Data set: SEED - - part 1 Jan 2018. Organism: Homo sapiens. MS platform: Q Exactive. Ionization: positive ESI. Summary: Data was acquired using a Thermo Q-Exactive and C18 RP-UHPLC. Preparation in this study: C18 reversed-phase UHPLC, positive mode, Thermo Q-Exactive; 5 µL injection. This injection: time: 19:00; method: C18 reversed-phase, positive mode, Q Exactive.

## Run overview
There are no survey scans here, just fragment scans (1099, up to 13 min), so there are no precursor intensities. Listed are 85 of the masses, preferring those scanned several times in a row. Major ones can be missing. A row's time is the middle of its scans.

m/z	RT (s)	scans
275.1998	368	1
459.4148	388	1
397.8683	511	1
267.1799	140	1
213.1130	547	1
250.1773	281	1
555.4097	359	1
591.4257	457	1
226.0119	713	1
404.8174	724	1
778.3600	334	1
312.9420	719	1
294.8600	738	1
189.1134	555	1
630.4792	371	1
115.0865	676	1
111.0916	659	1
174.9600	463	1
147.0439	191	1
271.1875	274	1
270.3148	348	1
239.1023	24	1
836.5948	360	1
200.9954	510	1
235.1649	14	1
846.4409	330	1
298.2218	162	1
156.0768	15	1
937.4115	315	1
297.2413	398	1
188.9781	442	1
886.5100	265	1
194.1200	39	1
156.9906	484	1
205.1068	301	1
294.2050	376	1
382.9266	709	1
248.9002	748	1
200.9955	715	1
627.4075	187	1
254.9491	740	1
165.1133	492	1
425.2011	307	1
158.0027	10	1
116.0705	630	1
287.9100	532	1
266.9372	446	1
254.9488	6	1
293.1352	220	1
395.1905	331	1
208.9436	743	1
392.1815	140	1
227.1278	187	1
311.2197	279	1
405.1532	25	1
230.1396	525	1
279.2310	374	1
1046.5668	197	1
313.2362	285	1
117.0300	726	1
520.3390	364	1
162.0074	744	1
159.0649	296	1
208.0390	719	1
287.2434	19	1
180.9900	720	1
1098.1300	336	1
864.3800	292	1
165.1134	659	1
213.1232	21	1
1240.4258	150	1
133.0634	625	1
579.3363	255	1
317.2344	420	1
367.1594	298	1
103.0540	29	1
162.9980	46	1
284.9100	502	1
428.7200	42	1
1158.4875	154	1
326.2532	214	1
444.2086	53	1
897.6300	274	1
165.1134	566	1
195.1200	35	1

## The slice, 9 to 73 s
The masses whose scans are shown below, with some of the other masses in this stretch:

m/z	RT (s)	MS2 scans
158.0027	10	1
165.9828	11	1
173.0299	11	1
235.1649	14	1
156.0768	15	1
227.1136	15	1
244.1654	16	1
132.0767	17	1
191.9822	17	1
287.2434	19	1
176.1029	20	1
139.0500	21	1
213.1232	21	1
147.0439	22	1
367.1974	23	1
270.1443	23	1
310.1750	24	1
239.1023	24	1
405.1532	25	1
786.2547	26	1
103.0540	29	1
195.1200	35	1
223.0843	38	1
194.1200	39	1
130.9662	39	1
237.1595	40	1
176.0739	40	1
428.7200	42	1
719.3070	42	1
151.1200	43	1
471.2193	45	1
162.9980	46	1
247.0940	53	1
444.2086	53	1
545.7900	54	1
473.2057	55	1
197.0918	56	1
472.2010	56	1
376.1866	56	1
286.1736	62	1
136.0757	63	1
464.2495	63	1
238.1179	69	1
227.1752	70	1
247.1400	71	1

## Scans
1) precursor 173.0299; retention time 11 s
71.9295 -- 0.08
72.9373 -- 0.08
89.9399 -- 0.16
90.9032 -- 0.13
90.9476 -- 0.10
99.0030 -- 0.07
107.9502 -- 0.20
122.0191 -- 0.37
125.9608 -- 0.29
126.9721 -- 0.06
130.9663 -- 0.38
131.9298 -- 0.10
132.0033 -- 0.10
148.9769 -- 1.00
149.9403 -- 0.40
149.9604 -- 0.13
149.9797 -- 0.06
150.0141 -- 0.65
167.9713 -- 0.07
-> Reads as inorganic or metal-containing ion. Confidence 0.80.

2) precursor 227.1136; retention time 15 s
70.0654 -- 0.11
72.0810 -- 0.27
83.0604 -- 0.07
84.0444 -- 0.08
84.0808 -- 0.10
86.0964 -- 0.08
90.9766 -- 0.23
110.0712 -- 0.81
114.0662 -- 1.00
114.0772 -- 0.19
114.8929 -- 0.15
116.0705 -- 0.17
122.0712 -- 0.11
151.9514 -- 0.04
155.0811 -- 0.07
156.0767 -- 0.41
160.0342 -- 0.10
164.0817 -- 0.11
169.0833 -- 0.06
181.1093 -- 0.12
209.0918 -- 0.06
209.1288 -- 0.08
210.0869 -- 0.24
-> Likely Carnosine, NCCC(=O)NC(Cc1cnc[nH]1)C(=O)O (C9H14N4O3, [M+H]+). Confidence 0.76.
Peak formulas, by exact mass: 70.0654 C4H8N+ | 72.0810 C4H10N+ | 83.0604 C4H7N2+ | 84.0444 C4H6NO+ | 84.0808 C5H10N+ | 86.0964 C5H12N+ | 110.0712 C5H8N3+ histidine immonium | 114.0662 C4H8N3O+ | 116.0705 C5H10NO2+ | 122.0712 C6H8N3+ | 155.0811 C7H11N2O2+ | 156.0767 C6H10N3O2+ | 164.0817 C8H10N3O+ | 181.1093 C8H13N4O+ | 210.0869 C9H12N3O3+
Chance of each structure for C9H14N4O3 [M+H]+: Carnosine, NCCC(=O)NC(Cc1cnc[nH]1)C(=O)O 76% | not listed 24%

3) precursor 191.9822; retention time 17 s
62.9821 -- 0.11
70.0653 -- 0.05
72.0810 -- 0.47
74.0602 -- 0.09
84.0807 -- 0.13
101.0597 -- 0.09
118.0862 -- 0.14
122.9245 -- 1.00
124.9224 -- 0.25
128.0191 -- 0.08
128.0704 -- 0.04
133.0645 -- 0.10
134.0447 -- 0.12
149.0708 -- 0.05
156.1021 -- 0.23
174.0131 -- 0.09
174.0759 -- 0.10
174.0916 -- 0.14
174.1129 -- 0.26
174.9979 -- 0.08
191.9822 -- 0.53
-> No annotation.

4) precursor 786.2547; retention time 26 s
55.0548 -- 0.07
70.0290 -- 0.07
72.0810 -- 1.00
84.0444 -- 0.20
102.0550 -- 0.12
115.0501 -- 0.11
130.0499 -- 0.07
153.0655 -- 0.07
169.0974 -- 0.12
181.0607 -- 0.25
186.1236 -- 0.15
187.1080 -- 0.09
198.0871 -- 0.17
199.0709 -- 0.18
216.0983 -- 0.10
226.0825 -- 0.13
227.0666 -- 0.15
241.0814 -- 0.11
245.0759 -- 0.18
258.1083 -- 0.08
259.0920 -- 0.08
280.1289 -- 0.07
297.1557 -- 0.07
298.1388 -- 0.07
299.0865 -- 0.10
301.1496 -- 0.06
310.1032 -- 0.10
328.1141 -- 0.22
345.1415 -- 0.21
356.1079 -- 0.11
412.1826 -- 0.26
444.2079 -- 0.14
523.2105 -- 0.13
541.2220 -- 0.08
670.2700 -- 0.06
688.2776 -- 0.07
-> Small ions: 130.0499 C5H8NO3+, 115.0501 C4H7N2O2+, 102.0550 C4H8NO2+, 84.0444 C4H6NO+, 72.0810 C4H10N+, 70.0290 C3H4NO+, 55.0548 C4H7+. Commonly read as 84.0444 (glutamate or glutamine fragment), though other structures fit.

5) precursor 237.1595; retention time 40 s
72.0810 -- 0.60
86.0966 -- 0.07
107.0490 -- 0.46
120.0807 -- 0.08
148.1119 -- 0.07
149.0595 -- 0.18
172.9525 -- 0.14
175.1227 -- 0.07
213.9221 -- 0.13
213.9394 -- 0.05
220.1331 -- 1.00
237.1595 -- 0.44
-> [M+H]+ of C13H20N2O2; best candidate, uncertain: N-(4-aminobutyl)-3-(4-hydroxyphenyl)propanimidic acid, NCCCCNC(=O)CCc1ccc(O)cc1. Confidence 0.59.
Peak formulas, by exact mass: 72.0810 C4H10N+ | 86.0966 C5H12N+ | 107.0490 C7H7O+ | 120.0807 C8H10N+ | 148.1119 C10H14N+ | 149.0595 C9H9O2+ | 175.1227 C11H15N2+ | 220.1331 C13H18NO2+ | 237.1595 C13H21N2O2+ (precursor)
Chance of each structure for C13H20N2O2 [M+H]+: N-(4-aminobutyl)-3-(4-hydroxyphenyl)propanimidic acid, NCCCCNC(=O)CCc1ccc(O)cc1 59% | N-(4-aminobutyl)-3-(2-hydroxyphenyl)propanamide, NCCCCNC(=O)CCc1ccccc1O 5% | not listed 36%

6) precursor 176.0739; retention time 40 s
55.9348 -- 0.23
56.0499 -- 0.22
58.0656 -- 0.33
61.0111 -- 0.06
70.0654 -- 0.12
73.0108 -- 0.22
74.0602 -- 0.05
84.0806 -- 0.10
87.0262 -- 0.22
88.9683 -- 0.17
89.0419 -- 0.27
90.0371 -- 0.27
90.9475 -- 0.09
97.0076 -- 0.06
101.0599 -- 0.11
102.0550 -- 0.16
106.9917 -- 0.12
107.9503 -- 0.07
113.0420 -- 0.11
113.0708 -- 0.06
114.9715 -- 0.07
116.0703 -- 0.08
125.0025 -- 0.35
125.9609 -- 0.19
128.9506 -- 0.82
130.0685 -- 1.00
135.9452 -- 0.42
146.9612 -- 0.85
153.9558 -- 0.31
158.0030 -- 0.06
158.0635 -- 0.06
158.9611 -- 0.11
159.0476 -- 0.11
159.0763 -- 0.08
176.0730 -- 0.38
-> Best ion formula, uncertain: C7H14NO2S+. The call may need more than this one scan.

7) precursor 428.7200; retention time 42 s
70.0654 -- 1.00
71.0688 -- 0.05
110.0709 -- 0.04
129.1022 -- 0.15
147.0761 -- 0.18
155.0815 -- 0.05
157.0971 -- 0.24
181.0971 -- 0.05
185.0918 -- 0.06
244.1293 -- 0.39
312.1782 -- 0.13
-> Small ions: 147.0761 C5H11N2O3+, 70.0654 C4H8N+. Commonly read as 70.0654 (proline immonium), though other structures fit.

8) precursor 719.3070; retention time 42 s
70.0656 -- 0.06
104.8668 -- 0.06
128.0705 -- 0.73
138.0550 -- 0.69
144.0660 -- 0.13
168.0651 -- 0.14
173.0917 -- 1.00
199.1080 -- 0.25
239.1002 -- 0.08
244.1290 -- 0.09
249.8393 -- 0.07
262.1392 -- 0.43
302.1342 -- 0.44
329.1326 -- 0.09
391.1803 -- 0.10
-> Likely formula C29H46N6O15 ([M+H]+, ion C29H47N6O15+). Confidence 0.81.
Peak formulas, by exact mass: 70.0656 C4H8N+ | 128.0705 C6H10NO2+ | 138.0550 C7H8NO2+ | 144.0660 C6H10NO3+ | 168.0651 C8H10NO3+ | 173.0917 C7H13N2O3+ | 199.1080 C9H15N2O3+ | 244.1290 C10H18N3O4+ | 262.1392 C10H20N3O5+ | 302.1342 C12H20N3O6+
Chance of each structure: CC(=O)NC1C(O)OC(CO)C(O)C1OC(C)C(=O)NC(C)C(=O)NC(CCC(=O)NC(CCCC(N)C(=O)O)C(=O)NC(C)C(=O)O)C(=O)O as [M+H-H2O]+ 6% | CC(=O)NC1C2OCC(O2)C(O)C1OC(C)C(=O)NC(C)C(=O)NC(CCC(=O)NC(CCCC(N)C(=O)O)C(=O)NC(C)C(=O)O)C(=O)O as [M+H]+ (in silico) 6% | CC(=O)NC1C2OCC(O2)C(O)C1OC(C)C(=O)NC(C)C(=O)NC(CCC(=O)O)C(=O)NC(CCCC(N)C(=O)O)C(=O)NC(C)C(=O)O as [M+H]+ 3% | not listed 85%

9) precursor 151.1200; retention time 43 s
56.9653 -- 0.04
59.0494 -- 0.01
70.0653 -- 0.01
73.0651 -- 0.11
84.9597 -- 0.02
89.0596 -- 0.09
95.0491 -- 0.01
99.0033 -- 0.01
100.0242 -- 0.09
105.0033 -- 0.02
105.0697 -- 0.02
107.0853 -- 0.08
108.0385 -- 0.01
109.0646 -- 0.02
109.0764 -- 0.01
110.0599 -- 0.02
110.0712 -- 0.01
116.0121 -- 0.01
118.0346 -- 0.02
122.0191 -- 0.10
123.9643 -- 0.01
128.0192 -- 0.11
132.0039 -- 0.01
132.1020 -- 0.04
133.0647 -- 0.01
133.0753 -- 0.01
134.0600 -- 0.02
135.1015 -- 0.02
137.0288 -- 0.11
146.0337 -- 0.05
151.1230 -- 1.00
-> Small ions: 135.1015 C6H15O3+, 70.0653 C4H8N+.

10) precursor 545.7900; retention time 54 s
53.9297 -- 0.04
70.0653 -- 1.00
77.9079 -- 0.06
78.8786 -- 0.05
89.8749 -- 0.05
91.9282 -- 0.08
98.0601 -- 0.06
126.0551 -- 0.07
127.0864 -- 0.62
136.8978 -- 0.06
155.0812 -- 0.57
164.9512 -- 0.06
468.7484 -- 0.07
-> Small ions: 126.0551 C6H8NO2+, 70.0653 C4H8N+. Commonly read as 70.0653 (proline immonium), though other structures fit.

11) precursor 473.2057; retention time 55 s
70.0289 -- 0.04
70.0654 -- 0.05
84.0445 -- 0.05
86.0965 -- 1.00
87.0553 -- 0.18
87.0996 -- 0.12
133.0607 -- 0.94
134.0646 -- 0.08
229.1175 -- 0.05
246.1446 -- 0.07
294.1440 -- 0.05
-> Small ions: 87.0553 C3H7N2O+, 86.0965 C5H12N+, 84.0445 C4H6NO+. Commonly read as 86.0965 (leucine or isoleucine immonium), though other structures fit.

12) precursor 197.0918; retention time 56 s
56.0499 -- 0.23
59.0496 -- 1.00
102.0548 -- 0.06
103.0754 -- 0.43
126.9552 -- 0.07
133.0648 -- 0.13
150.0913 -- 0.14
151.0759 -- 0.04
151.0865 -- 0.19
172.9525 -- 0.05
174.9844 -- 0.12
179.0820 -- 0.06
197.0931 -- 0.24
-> The ion is C9H13N2O3+. Confidence 0.94.
Peak formulas, by exact mass: 56.0499 C3H6N+ | 59.0496 C3H7O+ | 102.0548 C4H8NO2+ | 103.0754 C5H11O2+ | 151.0865 C8H11N2O+ | 179.0820 C9H11N2O2+ | 197.0931 C9H13N2O3+ (precursor)

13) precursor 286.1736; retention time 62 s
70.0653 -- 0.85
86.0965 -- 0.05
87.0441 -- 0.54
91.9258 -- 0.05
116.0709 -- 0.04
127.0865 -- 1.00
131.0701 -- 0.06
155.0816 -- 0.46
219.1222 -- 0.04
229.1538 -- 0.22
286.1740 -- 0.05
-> Likely formula C13H23N3O4 ([M+H]+, ion C13H24N3O4+). Confidence 0.96.
Peak formulas, by exact mass: 70.0653 C4H8N+ | 86.0965 C5H12N+ | 87.0441 C4H7O2+ | 116.0709 C5H10NO2+ | 127.0865 C6H11N2O+ | 131.0701 C6H11O3+ | 155.0816 C7H11N2O2+ | 229.1538 C11H21N2O3+ | 286.1740 C13H24N3O4+ (precursor)

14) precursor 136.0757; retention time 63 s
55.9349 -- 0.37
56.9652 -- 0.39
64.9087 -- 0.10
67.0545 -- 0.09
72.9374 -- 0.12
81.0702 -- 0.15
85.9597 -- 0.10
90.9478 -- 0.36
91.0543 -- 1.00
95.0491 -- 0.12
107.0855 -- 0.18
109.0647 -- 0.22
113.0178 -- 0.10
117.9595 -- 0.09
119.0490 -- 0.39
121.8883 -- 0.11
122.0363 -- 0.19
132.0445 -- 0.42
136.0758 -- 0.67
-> The ion is C8H10NO+. This scan alone may not settle the call.

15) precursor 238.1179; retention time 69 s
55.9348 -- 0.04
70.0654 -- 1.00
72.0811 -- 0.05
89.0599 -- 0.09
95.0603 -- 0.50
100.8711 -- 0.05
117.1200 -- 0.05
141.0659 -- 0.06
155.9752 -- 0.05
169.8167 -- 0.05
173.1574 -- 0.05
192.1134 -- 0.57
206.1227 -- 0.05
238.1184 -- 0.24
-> Likely formula C11H15N3O3 ([M+H]+, ion C11H16N3O3+). Confidence 0.96.
Peak formulas, by exact mass: 70.0654 C4H8N+ | 72.0811 C4H10N+ | 95.0603 C5H7N2+ | 141.0659 C6H9N2O2+ | 192.1134 C10H14N3O+ | 238.1184 C11H16N3O3+ (precursor)

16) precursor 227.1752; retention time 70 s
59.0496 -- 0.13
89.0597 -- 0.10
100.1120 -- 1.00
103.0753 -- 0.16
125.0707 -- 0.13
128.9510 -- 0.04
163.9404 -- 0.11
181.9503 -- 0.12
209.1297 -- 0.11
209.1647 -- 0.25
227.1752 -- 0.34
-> Likely formula C12H22N2O2 ([M+H]+, ion C12H23N2O2+). Confidence 0.81.
Peak formulas, by exact mass: 59.0496 C3H7O+ | 100.1120 C6H14N+ | 103.0753 C5H11O2+ | 125.0707 C6H9N2O+ | 209.1647 C12H21N2O+ | 227.1752 C12H23N2O2+ (precursor)
Chance of each structure for C12H22N2O2 [M+H]+: 1,8-diazacyclotetradecane-2,7-dione, O=C1CCCCC(=O)NCCCCCCN1 39% | not listed 61%

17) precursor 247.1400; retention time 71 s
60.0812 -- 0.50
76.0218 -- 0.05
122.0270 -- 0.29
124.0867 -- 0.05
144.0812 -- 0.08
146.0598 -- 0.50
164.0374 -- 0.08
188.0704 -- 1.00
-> Small ions: 60.0812 C3H10N+.

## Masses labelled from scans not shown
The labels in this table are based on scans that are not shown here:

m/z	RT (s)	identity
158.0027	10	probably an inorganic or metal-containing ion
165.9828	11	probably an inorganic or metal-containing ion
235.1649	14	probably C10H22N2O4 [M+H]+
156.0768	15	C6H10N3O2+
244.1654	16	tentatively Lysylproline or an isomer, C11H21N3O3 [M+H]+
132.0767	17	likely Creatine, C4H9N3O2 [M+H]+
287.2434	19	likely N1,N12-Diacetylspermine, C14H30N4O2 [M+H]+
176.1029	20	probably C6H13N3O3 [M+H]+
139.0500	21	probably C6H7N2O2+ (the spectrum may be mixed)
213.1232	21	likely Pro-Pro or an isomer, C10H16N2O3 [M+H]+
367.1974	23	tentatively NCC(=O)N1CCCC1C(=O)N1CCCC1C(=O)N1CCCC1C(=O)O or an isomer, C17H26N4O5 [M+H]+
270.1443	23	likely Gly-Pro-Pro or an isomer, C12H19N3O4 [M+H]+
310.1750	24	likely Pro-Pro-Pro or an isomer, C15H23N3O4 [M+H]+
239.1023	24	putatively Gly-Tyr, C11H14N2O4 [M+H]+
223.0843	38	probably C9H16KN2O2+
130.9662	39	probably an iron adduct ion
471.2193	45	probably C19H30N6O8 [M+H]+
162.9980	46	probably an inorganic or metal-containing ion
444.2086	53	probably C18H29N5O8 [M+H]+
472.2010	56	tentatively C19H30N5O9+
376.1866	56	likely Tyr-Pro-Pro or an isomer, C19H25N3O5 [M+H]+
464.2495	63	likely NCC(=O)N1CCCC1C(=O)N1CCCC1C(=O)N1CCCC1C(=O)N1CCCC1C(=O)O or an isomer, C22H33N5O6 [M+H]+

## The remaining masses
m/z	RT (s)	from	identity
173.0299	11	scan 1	probably an inorganic or metal-containing ion
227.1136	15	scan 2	likely Carnosine, C9H14N4O3 [M+H]+
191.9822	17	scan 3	unassigned
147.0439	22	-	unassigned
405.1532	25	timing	probably [M+K]+ of the molecule that gives 367.1974 (tentatively NCC(=O)N1CCCC1C(=O)N1CCCC1C(=O)N1CCCC1C(=O)O or an isomer)
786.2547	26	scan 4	unassigned
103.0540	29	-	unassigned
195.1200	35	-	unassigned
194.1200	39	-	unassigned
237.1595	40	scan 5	tentatively N-(4-aminobutyl)-3-(4-hydroxyphenyl)propanimidic acid, C13H20N2O2 [M+H]+
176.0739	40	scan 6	tentatively C7H14NO2S+
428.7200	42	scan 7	unassigned
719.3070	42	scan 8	probably C29H46N6O15 [M+H]+
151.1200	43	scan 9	unassigned
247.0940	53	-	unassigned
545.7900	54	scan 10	unassigned
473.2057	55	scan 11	unassigned
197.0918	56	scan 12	C9H13N2O3+
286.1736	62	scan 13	probably C13H23N3O4 [M+H]+
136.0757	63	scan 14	probably C8H10NO+
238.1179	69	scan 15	probably C11H15N3O3 [M+H]+
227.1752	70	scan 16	probably C12H22N2O2 [M+H]+
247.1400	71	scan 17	unassigned

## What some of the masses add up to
- At 23 s, 2 masses probably come from one molecule, tentatively NCC(=O)N1CCCC1C(=O)N1CCCC1C(=O)N1CCCC1C(=O)O or an isomer (C17H26N4O5): 367.1974 [M+H]+ and 405.1532 [M+K]+.